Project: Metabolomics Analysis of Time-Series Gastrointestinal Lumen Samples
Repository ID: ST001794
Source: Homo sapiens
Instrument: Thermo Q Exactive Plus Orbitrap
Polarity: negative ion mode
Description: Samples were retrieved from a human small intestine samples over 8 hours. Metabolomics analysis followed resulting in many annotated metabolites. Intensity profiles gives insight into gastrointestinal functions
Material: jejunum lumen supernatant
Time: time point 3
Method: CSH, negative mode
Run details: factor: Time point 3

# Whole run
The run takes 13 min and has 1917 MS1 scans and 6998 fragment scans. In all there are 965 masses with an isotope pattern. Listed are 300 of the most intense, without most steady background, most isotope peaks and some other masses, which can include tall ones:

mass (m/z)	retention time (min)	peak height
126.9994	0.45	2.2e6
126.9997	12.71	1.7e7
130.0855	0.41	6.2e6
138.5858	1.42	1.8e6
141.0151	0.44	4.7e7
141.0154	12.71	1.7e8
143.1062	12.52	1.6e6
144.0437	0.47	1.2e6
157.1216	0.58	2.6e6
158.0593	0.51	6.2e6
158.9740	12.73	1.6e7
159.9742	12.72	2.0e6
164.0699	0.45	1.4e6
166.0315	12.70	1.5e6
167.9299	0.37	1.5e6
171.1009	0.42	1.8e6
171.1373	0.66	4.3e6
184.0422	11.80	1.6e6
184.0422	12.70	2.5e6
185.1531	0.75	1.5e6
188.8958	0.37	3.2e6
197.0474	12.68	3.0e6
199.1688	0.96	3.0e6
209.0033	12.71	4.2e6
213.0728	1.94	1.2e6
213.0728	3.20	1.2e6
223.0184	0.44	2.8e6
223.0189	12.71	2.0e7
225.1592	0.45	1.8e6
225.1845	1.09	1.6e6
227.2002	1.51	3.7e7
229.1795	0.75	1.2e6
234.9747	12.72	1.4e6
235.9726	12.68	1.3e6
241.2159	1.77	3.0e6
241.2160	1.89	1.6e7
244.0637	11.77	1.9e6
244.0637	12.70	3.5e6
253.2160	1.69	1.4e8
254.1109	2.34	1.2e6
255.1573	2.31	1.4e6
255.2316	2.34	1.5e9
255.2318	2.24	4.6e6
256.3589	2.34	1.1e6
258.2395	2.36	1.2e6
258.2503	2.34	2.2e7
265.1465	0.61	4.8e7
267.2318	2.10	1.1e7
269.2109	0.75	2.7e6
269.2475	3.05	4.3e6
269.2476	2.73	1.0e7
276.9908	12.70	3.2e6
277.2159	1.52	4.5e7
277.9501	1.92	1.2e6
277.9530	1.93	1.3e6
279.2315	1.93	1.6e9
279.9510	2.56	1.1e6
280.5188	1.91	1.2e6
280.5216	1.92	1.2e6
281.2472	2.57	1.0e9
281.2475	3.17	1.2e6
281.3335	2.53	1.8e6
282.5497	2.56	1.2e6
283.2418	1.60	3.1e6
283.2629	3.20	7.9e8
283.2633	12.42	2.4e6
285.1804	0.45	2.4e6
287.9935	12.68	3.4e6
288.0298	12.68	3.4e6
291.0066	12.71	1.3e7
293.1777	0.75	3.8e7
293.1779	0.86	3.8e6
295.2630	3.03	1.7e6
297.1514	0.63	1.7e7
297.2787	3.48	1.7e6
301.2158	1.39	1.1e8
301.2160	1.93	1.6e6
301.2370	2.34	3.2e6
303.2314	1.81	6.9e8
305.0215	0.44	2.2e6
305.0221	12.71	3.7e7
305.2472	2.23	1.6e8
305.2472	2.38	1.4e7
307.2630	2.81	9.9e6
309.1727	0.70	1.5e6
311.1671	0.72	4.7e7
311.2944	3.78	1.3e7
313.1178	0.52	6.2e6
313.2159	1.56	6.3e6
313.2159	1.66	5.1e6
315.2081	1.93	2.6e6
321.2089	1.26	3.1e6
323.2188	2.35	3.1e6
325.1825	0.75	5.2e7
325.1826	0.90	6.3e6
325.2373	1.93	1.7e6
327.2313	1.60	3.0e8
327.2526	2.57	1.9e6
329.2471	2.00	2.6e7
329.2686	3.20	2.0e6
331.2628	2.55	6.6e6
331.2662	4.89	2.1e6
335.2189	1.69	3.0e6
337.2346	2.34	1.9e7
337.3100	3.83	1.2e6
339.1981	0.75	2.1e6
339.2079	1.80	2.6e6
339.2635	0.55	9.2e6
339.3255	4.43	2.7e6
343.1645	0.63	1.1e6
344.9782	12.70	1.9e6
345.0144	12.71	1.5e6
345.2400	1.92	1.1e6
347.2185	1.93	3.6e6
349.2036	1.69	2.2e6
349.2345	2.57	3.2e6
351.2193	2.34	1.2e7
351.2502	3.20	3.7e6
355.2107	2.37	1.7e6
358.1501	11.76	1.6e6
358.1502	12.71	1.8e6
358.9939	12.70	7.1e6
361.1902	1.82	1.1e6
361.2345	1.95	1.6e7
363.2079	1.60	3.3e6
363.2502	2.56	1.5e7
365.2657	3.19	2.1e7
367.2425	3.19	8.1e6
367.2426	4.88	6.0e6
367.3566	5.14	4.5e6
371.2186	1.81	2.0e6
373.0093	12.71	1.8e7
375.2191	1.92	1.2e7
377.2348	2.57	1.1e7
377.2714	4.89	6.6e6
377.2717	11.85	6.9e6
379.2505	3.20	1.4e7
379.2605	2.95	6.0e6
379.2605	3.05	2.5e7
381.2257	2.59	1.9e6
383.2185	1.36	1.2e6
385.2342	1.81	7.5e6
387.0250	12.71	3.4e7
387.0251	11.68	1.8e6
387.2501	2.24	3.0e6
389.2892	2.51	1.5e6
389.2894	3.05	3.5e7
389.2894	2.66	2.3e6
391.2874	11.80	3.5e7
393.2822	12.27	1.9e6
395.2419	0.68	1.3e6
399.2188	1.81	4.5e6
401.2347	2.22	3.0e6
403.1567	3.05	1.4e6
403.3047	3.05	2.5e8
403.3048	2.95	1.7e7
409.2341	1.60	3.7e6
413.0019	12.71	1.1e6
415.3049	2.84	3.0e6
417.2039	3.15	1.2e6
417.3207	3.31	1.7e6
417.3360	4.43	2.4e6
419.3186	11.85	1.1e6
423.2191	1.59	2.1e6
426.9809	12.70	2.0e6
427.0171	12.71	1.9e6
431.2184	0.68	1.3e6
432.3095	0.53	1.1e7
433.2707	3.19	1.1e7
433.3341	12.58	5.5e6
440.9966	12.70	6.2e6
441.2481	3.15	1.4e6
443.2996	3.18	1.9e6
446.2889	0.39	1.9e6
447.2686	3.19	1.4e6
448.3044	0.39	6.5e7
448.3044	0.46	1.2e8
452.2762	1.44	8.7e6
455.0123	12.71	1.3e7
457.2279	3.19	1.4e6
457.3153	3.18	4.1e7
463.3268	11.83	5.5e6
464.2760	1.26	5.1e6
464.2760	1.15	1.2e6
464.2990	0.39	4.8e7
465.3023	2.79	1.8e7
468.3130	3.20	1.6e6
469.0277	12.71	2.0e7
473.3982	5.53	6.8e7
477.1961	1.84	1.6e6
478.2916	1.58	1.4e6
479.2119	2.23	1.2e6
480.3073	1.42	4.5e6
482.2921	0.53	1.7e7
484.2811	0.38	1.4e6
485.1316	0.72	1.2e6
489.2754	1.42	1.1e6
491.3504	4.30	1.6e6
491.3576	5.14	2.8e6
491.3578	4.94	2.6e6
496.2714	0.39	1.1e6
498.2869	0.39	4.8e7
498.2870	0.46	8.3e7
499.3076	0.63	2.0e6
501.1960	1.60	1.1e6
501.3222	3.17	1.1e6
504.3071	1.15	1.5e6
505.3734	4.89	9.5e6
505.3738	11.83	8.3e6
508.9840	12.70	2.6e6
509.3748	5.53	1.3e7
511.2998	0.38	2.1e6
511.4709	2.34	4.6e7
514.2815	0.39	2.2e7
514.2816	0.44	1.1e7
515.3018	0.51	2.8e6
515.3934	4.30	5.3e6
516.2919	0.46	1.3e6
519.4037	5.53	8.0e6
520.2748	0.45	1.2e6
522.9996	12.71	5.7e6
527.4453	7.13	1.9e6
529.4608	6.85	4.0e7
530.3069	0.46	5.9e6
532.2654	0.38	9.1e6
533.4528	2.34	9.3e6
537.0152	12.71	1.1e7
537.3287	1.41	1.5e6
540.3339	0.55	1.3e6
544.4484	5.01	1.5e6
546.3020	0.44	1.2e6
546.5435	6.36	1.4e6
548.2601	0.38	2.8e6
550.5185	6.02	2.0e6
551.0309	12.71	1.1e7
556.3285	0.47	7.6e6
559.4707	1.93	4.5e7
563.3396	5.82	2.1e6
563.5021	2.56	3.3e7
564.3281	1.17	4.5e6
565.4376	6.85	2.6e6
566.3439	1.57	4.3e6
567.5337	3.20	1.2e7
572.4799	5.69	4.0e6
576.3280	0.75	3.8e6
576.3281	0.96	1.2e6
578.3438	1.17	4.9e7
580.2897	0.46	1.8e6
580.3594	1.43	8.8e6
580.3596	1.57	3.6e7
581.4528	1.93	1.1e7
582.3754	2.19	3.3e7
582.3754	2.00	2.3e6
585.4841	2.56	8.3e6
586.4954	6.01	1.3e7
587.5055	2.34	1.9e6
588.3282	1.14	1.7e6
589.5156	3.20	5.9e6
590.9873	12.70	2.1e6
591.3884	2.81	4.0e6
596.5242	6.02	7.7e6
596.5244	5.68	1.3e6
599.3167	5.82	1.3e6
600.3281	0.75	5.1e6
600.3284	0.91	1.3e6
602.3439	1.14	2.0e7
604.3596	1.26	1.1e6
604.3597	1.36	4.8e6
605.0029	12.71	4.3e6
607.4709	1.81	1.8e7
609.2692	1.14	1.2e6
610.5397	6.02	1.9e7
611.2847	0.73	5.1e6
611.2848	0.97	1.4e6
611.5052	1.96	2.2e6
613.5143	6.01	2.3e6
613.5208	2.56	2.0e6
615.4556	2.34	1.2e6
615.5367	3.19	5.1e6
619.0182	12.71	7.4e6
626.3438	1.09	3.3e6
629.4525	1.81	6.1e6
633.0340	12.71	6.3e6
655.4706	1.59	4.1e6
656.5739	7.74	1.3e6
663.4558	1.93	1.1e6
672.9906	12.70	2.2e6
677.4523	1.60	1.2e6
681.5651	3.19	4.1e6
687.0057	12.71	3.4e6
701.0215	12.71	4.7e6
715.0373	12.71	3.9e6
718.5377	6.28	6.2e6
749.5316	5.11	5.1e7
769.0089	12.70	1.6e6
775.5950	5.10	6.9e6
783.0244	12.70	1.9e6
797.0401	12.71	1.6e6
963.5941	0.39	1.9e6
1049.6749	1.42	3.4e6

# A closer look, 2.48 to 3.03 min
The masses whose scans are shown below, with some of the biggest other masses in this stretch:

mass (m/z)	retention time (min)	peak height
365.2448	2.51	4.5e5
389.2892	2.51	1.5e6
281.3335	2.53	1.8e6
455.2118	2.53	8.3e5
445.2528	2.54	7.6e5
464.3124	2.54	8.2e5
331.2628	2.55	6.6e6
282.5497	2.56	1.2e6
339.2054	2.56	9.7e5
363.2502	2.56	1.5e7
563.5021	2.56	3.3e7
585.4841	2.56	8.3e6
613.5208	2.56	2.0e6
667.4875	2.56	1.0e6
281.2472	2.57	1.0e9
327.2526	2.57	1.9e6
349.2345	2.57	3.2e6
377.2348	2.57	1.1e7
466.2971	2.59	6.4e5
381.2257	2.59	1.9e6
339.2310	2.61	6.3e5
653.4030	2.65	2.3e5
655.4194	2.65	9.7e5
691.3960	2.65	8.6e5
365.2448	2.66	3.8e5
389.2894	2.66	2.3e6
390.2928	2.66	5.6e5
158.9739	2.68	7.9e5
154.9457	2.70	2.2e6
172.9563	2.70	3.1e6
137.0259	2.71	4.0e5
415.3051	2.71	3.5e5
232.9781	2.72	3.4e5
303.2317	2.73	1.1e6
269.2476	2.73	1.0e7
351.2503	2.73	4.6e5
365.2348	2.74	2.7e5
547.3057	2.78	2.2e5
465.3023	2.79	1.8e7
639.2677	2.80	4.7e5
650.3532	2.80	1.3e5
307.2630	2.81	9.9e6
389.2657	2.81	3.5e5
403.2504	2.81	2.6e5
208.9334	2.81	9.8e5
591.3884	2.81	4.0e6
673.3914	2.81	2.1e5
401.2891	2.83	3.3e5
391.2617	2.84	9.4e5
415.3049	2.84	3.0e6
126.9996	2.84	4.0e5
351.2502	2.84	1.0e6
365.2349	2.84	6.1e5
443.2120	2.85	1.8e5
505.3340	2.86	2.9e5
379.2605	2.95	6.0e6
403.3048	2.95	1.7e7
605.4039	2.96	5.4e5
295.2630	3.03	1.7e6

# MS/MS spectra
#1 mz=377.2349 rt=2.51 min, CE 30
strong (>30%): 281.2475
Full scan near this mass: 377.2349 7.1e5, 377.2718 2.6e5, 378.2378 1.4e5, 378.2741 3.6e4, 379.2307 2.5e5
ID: Best ion formula, uncertain: C19H37O5S-. This scan alone may not settle the call.
Chance of each structure for C19H38O5S [M-H]-: 1-methoxy-1-oxooctadecane-2-sulfonic acid, CCCCCCCCCCCCCCCCC(C(=O)OC)S(=O)(=O)O 15% | 18-methoxy-18-oxooctadecane-9-sulfonic acid, CCCCCCCCC(CCCCCCCCC(=O)OC)S(=O)(=O)O 4% | not listed 81%

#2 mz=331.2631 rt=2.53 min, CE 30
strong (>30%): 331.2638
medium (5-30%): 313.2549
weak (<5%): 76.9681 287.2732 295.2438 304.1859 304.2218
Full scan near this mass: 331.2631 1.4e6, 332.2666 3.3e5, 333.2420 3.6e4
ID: Precursor loses CO2 to 287.2732. The ion is C22H35O2-.

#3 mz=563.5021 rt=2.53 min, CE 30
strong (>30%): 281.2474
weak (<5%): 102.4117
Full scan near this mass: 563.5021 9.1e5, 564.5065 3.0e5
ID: The ion is C36H67O4-. Another ion of the same compound would help confirm this.

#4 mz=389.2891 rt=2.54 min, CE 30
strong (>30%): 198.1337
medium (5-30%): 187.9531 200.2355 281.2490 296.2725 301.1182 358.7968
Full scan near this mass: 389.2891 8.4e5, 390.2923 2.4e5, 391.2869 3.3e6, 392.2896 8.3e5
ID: Best ion formula, uncertain: C21H41O6-. This scan alone may not settle the call. Some main peaks are unassigned, so the spectrum may be mixed.

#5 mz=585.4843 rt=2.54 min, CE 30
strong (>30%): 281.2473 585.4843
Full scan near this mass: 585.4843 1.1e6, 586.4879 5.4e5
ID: The ion is C36H66NaO4-. Another ion of the same compound would help confirm this.

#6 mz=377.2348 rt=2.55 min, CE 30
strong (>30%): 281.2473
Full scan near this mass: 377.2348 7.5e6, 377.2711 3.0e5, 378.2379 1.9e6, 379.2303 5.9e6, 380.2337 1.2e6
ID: Best ion formula, uncertain: C19H37O5S-. This scan alone may not settle the call.
Chance of each structure for C19H38O5S [M-H]-: 1-methoxy-1-oxooctadecane-2-sulfonic acid, CCCCCCCCCCCCCCCCC(C(=O)OC)S(=O)(=O)O 15% | 18-methoxy-18-oxooctadecane-9-sulfonic acid, CCCCCCCCC(CCCCCCCCC(=O)OC)S(=O)(=O)O 4% | not listed 81%

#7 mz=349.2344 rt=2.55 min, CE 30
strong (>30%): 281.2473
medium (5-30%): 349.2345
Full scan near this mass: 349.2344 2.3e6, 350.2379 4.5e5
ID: Ion C19H34NaO4-, likely [M+Na-2H]- of C19H36O4; structure open. Another ion of the same compound would help confirm this.

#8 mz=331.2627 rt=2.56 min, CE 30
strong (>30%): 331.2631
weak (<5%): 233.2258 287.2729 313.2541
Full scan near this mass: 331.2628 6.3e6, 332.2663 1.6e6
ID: Precursor loses CO2 to 287.2729. Ion C22H35O2-, likely [M-H]- of C22H36O2; structure open. Likely class: Fatty Acyls.

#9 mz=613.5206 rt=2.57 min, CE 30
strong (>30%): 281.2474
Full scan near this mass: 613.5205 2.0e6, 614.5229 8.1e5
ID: Best ion formula, uncertain: C37H71O6-.

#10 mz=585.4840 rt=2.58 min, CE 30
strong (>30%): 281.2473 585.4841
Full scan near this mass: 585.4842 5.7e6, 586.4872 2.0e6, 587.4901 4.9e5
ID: [M+Na-2H]- of C36H68O4; probably FAHFA 36:1, CCCCCCCCC=CCCCCCCCC(=O)OC(CCCCCCCCC)CCCCCCCC(=O)O or a near isomer. Another ion of the same compound would help confirm this.

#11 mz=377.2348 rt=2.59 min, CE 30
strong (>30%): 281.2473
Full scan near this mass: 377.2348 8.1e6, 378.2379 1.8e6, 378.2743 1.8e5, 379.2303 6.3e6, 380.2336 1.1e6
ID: Best ion formula, uncertain: C19H37O5S-. This scan alone may not settle the call.
Chance of each structure for C19H38O5S [M-H]-: 1-methoxy-1-oxooctadecane-2-sulfonic acid, CCCCCCCCCCCCCCCCC(C(=O)OC)S(=O)(=O)O 15% | 18-methoxy-18-oxooctadecane-9-sulfonic acid, CCCCCCCCC(CCCCCCCCC(=O)OC)S(=O)(=O)O 4% | not listed 81%

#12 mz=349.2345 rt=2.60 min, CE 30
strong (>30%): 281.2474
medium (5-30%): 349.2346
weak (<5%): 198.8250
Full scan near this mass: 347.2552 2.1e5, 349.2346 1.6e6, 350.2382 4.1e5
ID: The ion is C19H34NaO4-. Another ion of the same compound would help confirm this.

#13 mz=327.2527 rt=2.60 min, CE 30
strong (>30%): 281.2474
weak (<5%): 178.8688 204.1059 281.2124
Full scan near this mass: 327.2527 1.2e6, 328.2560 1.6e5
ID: Comes out with scan 7, and together they fit one molecule, C19H36O4, as [M+Na-2H]- there and [M-H]- here. So this ion is probably C19H35O4-.

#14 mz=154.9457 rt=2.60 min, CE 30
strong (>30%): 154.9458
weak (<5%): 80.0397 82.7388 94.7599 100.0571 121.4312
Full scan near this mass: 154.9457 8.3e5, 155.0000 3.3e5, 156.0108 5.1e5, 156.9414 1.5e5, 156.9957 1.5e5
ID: Best ion formula, uncertain: C7HCl2-. May be an in-source fragment.

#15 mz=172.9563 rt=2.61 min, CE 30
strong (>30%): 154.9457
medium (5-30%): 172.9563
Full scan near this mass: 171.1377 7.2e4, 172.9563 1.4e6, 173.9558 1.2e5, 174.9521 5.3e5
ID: The ion is C7H3Cl2O-. May be an in-source fragment.

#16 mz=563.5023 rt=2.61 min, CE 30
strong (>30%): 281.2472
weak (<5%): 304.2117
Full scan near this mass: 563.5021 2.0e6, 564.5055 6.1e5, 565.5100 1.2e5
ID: Comes out with scan 10, and together they fit one molecule, C36H68O4, as [M+Na-2H]- there and [M-H]- here. So this ion is probably C36H67O4-.

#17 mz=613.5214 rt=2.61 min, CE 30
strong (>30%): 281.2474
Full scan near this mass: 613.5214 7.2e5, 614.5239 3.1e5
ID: Best ion formula, uncertain: C37H71O6-.

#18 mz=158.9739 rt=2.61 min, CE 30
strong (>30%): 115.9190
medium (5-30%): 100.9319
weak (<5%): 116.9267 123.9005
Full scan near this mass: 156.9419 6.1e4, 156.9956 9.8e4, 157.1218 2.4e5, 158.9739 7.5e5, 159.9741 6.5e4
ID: Likely inorganic or metal-containing ion.

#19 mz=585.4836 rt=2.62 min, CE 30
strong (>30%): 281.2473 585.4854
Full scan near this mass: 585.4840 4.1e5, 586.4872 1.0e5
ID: [M+Na-2H]- of C36H68O4; probably FAHFA 36:1, CCCCCCCCC=CCCCCCCCC(=O)OC(CCCCCCCCC)CCCCCCCC(=O)O or a near isomer. Another ion of the same compound would help confirm this.

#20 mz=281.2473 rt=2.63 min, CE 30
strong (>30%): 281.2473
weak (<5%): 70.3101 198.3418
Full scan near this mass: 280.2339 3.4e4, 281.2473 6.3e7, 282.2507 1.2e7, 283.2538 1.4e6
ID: The ion is C18H33O2-. Another ion of the same compound would help confirm this.

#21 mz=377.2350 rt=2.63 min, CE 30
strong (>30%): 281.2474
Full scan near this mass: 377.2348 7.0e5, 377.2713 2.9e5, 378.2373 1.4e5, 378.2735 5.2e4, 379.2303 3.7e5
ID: Best ion formula, uncertain: C19H37O5S-. This scan alone may not settle the call.
Chance of each structure for C19H38O5S [M-H]-: 1-methoxy-1-oxooctadecane-2-sulfonic acid, CCCCCCCCCCCCCCCCC(C(=O)OC)S(=O)(=O)O 15% | 18-methoxy-18-oxooctadecane-9-sulfonic acid, CCCCCCCCC(CCCCCCCCC(=O)OC)S(=O)(=O)O 4% | not listed 81%

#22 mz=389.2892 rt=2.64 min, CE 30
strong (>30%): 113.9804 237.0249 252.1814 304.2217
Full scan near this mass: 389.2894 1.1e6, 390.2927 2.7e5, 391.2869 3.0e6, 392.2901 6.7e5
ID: Best ion formula, uncertain: C21H41O6-. This scan alone may not settle the call. Some main peaks are unassigned, so the spectrum may be mixed.

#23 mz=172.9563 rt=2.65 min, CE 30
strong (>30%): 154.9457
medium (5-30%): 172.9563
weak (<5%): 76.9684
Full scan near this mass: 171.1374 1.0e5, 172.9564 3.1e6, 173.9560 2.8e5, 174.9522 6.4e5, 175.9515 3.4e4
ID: Precursor loses H2O to 154.9457. Best ion formula, uncertain: C7H3Cl2O-. May be an in-source fragment.

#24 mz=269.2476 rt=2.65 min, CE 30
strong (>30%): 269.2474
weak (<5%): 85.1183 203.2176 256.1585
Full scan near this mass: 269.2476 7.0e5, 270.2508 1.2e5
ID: The ion is C17H33O2-.

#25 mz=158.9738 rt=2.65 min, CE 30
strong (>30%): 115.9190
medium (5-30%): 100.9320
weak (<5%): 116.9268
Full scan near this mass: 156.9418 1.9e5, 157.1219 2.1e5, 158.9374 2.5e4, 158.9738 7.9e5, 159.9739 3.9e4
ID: Likely inorganic or metal-containing ion.

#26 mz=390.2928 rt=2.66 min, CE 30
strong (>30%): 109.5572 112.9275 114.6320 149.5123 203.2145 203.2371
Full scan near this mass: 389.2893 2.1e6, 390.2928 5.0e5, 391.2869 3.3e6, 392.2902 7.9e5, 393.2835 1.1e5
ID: Best ion formula, uncertain: C21H41O6-. What was isolated is the M+1 isotope of that ion.

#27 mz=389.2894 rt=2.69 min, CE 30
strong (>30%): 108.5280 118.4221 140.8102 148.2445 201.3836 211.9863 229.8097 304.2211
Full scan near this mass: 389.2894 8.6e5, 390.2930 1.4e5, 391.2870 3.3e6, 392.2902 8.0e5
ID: Best ion formula, uncertain: C21H41O6-. This scan alone may not settle the call. Some main peaks are unassigned, so the spectrum may be mixed.

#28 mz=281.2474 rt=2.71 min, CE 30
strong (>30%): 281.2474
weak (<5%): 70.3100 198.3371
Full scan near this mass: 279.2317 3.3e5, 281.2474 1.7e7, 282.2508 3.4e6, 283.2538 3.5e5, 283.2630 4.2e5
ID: Best ion formula, uncertain: C18H33O2-. This scan alone may not settle the call.

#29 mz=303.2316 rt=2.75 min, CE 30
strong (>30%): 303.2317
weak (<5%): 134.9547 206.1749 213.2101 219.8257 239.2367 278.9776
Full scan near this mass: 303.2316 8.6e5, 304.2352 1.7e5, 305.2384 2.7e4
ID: Best ion formula, uncertain: C20H31O2-.

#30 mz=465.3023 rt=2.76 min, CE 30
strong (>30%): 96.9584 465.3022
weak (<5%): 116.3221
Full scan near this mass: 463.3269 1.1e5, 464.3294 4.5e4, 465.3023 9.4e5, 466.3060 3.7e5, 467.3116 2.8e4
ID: The ion is C27H45O4S-. This scan alone may not settle the call.

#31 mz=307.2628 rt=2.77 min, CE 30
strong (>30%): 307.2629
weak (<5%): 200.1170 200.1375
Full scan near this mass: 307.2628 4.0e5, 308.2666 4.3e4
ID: Best ion formula, uncertain: C20H35O2-. This scan alone may not settle the call.

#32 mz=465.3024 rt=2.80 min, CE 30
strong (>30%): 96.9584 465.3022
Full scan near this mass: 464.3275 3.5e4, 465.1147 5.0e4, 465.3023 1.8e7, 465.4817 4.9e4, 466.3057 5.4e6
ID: The ion is C27H45O4S-. This scan alone may not settle the call.

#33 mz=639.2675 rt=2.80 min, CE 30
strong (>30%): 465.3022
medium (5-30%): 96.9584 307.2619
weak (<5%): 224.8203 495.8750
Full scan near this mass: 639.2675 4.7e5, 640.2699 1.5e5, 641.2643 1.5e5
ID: Ranked ion formulas (unconfirmed): C28H47O14S-, score 0.21. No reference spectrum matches.

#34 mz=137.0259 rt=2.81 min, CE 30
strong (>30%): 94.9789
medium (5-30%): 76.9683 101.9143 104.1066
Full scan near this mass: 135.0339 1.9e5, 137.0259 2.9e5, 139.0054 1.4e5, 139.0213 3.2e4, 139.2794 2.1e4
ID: Likely inorganic or metal-containing ion.

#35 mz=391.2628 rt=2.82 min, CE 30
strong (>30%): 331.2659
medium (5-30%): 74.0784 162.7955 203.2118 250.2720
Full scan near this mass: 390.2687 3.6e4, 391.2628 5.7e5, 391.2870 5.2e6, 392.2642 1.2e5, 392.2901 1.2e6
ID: Ranked ion formulas (unconfirmed): C19H39N2O4S-, score 0.28. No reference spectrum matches. The spectrum may be mixed.

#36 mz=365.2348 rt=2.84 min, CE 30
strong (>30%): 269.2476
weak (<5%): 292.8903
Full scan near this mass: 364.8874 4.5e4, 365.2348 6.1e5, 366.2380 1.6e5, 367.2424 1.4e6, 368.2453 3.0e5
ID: Ranked ion formulas (unconfirmed): C18H37O5S-, score 0.59. The first would be C18H38O5S as [M-H]-. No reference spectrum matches.

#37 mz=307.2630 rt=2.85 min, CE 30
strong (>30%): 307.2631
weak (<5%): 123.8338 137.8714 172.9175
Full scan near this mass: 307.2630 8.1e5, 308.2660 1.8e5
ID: Best ion formula, uncertain: C20H35O2-.

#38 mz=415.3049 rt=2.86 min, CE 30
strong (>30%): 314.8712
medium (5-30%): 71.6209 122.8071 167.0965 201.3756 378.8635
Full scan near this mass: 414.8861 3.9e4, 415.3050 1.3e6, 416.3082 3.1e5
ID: Best ion formula, uncertain: C23H43O6-. Some main peaks are unassigned, so the spectrum may be mixed.

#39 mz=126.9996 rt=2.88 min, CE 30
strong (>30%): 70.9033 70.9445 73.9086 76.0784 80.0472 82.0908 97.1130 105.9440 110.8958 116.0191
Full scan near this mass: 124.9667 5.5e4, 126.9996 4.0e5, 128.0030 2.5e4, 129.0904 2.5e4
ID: Likely inorganic or metal-containing ion.

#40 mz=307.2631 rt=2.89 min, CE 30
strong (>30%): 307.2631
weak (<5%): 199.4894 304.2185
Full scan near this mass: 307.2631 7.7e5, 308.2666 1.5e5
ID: Best ion formula, uncertain: C20H35O2-. This scan alone may not settle the call.

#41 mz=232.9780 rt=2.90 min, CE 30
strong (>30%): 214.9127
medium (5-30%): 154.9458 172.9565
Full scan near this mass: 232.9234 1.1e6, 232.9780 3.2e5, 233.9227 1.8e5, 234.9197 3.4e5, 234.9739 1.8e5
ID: Likely inorganic or metal-containing ion. The spectrum may be mixed.

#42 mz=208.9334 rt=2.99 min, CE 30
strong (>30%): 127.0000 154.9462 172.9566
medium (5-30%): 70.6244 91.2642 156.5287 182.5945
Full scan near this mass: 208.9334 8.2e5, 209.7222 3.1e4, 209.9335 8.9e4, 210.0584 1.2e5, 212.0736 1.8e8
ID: Precursor loses HCl to 172.9566. Ion C7H4Cl3O-, likely [M-H]- of C7H5Cl3O; structure open. This scan alone may not settle the call.

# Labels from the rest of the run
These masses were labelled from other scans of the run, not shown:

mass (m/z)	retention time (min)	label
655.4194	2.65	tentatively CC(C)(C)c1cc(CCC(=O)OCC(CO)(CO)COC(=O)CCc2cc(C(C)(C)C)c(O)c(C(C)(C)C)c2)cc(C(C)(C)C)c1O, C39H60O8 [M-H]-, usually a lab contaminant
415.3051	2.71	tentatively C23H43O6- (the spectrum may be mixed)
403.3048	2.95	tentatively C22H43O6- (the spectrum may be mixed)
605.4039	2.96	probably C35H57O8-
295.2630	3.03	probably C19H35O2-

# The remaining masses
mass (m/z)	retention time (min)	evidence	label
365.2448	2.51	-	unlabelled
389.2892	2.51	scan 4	tentatively C21H41O6- (the spectrum may be mixed)
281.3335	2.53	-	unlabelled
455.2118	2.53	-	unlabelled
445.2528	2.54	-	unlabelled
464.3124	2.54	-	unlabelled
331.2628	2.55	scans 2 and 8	probably C22H36O2 [M-H]-
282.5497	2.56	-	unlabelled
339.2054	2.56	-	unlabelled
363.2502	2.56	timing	probably [M-H+CH3COONa]- of the molecule that gives 281.2472 (C18H34O2)
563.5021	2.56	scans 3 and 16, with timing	probably [M-H]- of the molecule that gives 585.4841 (likely FAHFA 36:1 or an isomer)
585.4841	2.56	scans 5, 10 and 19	likely FAHFA 36:1 or an isomer, C36H68O4 [M+Na-2H]-
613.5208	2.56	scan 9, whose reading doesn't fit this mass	unlabelled
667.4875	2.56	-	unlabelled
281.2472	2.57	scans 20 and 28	probably C18H33O2-, which with 363.2502 fits [M-H]- of C18H34O2
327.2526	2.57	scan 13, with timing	probably [M-H]- of the molecule that gives 349.2345 (C19H36O4)
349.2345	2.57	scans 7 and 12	probably C19H36O4 [M+Na-2H]-
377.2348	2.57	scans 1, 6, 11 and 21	tentatively C19H37O5S-
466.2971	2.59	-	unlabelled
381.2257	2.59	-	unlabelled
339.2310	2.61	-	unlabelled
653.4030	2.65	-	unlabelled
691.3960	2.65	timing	probably [M+Cl]- of the molecule that gives 655.4194 (C39H60O8), usually a lab contaminant
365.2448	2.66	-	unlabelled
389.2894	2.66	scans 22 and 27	tentatively C21H41O6- (the spectrum may be mixed)
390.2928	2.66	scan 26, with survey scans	probably an isotope peak of 389.2894
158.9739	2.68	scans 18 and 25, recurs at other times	probably an inorganic or metal-containing ion (perhaps background, or a peak's tail)
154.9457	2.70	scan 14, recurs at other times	tentatively C7HCl2- (perhaps background, or a peak's tail)
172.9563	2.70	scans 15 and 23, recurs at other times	probably C7H3Cl2O- (perhaps background, or a peak's tail)
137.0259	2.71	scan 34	probably an inorganic or metal-containing ion
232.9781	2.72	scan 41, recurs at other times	probably an inorganic or metal-containing ion (perhaps background, or a peak's tail)
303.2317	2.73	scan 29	tentatively C20H31O2-
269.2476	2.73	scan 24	probably C17H33O2-
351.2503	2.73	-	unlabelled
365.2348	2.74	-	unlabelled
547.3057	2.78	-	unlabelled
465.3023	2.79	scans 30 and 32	probably C27H45O4S-
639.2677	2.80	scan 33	unlabelled
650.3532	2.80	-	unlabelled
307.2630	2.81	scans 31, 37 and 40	tentatively C20H35O2-
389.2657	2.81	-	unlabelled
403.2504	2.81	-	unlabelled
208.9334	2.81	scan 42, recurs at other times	probably C7H5Cl3O [M-H]- (perhaps background, or a peak's tail)
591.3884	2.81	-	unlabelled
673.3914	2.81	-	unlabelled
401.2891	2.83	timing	probably [M+HCOO]- of the molecule that gives 415.3049 (tentatively C21H40O4)
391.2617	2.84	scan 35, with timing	probably [M+Cl]- of the molecule that gives 415.3049 (tentatively C21H40O4)
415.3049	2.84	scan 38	tentatively C23H43O6- (the spectrum may be mixed), which with 401.2891 and 391.2617 fits [M+CH3COO]- of C21H40O4
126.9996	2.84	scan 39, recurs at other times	probably an inorganic or metal-containing ion (perhaps background, or a peak's tail)
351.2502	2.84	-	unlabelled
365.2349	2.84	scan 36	unlabelled
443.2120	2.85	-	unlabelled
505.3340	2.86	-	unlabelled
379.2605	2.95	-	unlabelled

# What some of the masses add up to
- At 2.56 min, 2 masses probably come from one molecule, likely FAHFA 36:1 or an isomer (C36H68O4): 585.4841 [M+Na-2H]- and 563.5021 [M-H]-.
- At 2.57 min, 2 masses probably come from one molecule, C19H36O4: 349.2345 [M+Na-2H]- and 327.2526 [M-H]-.
- At 2.57 min, 2 masses probably come from one molecule, C18H34O2: 281.2472 [M-H]- and 363.2502 [M-H+CH3COONa]-.
- At 2.65 min, 2 masses probably come from one molecule, tentatively CC(C)(C)c1cc(CCC(=O)OCC(CO)(CO)COC(=O)CCc2cc(C(C)(C)C)c(O)c(C(C)(C)C)c2)cc(C(C)(C)C)c1O (C39H60O8), usually a lab contaminant: 655.4194 [M-H]- and 691.3960 [M+Cl]-.
- At 2.84 min, 3 masses probably come from one molecule, C21H40O4: 415.3049 [M+CH3COO]-, 401.2891 [M+HCOO]- and 391.2617 [M+Cl]-.